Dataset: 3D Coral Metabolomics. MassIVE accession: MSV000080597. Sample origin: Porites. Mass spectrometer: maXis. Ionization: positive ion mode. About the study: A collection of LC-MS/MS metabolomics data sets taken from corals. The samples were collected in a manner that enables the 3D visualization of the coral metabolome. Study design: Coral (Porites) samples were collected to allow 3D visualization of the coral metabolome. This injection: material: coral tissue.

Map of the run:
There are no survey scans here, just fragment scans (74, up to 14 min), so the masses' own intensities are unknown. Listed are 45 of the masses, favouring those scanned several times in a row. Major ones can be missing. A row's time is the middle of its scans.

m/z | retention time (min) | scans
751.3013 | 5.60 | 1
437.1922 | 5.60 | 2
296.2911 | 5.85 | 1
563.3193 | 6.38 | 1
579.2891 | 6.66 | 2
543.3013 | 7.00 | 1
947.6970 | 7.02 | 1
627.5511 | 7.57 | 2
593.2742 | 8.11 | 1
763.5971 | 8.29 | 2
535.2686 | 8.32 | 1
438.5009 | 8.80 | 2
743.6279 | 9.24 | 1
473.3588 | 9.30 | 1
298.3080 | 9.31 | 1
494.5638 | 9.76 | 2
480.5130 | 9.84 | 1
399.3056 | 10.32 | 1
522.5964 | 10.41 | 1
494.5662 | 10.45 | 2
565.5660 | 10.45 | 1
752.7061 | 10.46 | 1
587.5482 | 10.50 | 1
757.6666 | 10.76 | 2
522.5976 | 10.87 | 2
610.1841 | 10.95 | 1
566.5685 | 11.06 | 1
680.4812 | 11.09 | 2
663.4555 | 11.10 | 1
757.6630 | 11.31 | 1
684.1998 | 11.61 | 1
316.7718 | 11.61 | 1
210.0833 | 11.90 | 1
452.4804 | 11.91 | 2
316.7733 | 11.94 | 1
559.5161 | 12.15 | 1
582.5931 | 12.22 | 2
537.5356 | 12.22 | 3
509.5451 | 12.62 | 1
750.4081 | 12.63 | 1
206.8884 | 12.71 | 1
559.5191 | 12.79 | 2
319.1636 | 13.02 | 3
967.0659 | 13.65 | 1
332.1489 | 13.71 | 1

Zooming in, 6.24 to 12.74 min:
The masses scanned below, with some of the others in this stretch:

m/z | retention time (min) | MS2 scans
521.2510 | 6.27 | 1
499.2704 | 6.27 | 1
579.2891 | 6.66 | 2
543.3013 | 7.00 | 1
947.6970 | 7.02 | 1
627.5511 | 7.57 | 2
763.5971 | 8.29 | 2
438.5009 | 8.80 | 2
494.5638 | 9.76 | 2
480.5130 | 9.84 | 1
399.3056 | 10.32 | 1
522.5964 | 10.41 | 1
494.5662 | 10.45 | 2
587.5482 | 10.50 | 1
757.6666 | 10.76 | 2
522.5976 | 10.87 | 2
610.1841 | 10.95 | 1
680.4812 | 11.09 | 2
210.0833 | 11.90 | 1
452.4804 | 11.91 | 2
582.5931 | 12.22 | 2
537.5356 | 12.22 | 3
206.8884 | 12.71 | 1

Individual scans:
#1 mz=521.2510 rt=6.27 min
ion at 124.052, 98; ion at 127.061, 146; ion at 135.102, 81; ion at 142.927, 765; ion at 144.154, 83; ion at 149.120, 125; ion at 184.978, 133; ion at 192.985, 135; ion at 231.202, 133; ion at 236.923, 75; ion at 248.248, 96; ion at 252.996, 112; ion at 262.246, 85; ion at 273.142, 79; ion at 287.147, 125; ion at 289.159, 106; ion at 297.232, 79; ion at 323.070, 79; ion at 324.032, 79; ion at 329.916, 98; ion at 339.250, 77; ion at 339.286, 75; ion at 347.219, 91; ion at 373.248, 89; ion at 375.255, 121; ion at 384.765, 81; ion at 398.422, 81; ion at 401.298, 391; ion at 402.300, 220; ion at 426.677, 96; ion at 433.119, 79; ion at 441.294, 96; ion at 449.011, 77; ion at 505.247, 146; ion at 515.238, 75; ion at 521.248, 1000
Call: Mass differences fit SO3 to 441.294. By mass alone: 135.102 C6H15O3+.

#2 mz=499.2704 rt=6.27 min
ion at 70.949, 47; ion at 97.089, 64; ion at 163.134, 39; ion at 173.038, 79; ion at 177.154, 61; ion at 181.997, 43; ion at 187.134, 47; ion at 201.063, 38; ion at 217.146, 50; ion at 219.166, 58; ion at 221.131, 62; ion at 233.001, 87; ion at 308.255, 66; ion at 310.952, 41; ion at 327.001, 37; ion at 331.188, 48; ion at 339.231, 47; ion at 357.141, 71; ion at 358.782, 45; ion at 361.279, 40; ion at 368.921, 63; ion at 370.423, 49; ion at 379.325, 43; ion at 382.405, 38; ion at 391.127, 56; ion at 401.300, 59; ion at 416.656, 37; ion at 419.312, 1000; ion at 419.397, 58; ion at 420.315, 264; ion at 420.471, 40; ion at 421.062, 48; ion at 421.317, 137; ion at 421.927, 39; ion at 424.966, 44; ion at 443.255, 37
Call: Best ion formula, uncertain: C24H44NaO7S+.
Peaks: 419.312: C24H44NaO4+ loss of SO3 | 401.300: C24H42NaO3+ loss of H2O4S | 361.279: C20H41O3S+ | 187.134: C10H19O3+

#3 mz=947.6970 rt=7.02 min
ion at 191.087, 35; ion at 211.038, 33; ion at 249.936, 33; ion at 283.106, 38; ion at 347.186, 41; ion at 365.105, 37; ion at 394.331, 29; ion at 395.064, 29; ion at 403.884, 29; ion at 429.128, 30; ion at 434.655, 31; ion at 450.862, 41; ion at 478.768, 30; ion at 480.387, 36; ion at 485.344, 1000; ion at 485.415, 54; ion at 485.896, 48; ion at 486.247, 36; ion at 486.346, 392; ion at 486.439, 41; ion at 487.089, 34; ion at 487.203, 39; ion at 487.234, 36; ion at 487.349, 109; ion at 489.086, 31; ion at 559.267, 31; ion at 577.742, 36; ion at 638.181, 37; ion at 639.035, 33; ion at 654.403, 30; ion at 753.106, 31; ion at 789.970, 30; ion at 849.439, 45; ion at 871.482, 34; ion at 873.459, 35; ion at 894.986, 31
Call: Best ion formula, uncertain: C50H100NaO14+. This ion alone may not settle the call.
Peaks: 347.186: C20H27O5+

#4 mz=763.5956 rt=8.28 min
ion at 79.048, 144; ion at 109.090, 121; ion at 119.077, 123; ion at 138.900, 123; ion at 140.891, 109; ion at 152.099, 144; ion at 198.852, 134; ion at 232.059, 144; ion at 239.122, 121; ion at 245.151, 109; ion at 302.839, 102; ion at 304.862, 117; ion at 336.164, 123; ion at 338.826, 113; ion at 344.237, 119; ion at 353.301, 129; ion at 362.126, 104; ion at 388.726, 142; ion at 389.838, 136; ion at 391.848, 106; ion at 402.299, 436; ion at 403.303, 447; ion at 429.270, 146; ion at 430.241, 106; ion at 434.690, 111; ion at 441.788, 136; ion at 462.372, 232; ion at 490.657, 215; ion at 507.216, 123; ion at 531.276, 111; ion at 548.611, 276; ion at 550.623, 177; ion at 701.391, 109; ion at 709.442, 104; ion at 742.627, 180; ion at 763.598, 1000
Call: Best ion formula, uncertain: C41H84N2O8P+.

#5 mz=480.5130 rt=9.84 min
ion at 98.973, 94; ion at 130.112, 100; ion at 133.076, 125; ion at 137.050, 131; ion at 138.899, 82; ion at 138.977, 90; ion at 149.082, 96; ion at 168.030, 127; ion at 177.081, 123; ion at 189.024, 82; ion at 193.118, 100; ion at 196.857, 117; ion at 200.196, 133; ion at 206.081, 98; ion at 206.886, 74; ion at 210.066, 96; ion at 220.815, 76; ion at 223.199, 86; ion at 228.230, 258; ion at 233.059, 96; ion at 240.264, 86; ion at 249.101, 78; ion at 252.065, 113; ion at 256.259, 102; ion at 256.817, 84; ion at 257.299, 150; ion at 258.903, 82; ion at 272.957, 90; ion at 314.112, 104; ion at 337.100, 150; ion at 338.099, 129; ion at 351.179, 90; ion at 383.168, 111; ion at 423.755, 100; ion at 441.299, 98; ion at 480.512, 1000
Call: Best ion formula, uncertain: C32H66NO+. Much of the strong signal is not assigned to this ion.

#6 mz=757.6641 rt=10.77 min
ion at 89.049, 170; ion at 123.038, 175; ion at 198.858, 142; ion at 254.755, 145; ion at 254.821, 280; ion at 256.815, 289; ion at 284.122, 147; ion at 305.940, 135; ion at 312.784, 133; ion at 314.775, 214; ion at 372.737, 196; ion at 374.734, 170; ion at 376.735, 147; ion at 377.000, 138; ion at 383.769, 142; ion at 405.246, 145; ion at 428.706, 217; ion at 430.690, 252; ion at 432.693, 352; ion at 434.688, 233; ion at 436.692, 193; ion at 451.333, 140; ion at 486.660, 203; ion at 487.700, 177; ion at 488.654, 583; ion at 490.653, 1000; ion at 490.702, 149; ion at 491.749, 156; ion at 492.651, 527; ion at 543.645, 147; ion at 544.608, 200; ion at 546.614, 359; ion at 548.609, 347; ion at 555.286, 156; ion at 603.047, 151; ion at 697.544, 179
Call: Best ion formula, uncertain: C47H90NaO5+. This ion alone may not settle the call. Much of the strong signal is not assigned to this ion.

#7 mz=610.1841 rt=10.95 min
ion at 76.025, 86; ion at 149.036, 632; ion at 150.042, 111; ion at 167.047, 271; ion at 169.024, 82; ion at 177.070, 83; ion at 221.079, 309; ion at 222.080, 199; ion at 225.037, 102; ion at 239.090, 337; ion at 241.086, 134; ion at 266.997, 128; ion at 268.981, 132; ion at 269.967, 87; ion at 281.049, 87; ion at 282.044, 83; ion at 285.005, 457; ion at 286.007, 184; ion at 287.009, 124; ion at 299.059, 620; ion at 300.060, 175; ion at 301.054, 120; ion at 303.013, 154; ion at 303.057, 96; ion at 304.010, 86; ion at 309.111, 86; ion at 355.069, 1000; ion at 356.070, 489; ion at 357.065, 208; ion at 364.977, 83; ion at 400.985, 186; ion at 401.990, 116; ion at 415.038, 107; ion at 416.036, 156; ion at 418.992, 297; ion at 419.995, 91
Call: Likely siloxane background ion. This scan alone may not settle the call.

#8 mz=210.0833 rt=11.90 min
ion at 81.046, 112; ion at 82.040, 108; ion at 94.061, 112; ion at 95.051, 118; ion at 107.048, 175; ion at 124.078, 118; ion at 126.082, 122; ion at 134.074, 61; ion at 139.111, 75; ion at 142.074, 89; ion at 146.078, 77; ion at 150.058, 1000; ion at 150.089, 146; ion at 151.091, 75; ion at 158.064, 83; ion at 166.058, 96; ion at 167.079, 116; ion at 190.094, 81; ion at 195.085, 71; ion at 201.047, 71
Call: Mass differences fit HNCO to 167.079. By mass alone: 81.046 C4H5N2+.

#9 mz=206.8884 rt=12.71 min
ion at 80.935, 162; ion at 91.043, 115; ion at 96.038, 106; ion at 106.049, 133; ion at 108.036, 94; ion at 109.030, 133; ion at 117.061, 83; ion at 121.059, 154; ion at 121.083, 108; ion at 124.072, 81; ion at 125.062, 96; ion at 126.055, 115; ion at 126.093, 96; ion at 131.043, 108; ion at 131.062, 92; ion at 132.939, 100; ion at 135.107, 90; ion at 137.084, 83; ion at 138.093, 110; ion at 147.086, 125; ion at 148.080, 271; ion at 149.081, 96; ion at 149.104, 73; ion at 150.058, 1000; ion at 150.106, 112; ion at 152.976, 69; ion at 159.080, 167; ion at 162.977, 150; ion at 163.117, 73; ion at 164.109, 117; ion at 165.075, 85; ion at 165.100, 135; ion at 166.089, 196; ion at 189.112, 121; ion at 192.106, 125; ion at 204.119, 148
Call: Not annotated.

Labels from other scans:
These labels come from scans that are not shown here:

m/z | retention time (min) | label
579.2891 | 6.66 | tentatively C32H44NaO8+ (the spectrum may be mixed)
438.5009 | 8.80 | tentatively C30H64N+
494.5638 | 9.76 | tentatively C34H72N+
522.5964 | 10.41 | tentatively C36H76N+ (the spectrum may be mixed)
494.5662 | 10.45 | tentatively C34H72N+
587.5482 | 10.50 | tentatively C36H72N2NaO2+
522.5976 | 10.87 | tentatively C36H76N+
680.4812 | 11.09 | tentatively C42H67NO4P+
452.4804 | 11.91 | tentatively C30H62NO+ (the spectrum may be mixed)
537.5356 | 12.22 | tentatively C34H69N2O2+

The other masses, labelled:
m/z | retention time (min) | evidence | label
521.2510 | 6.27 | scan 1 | not assigned
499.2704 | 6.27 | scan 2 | tentatively C24H44NaO7S+
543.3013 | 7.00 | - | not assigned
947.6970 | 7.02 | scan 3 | tentatively C50H100NaO14+
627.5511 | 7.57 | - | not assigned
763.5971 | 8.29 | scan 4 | tentatively C41H84N2O8P+
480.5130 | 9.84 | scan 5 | tentatively C32H66NO+ (the spectrum may be mixed)
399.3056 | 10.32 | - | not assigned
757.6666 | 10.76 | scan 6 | tentatively C47H90NaO5+ (the spectrum may be mixed)
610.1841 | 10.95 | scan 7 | probably a siloxane background ion
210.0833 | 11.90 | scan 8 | not assigned
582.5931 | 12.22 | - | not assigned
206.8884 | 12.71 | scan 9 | not assigned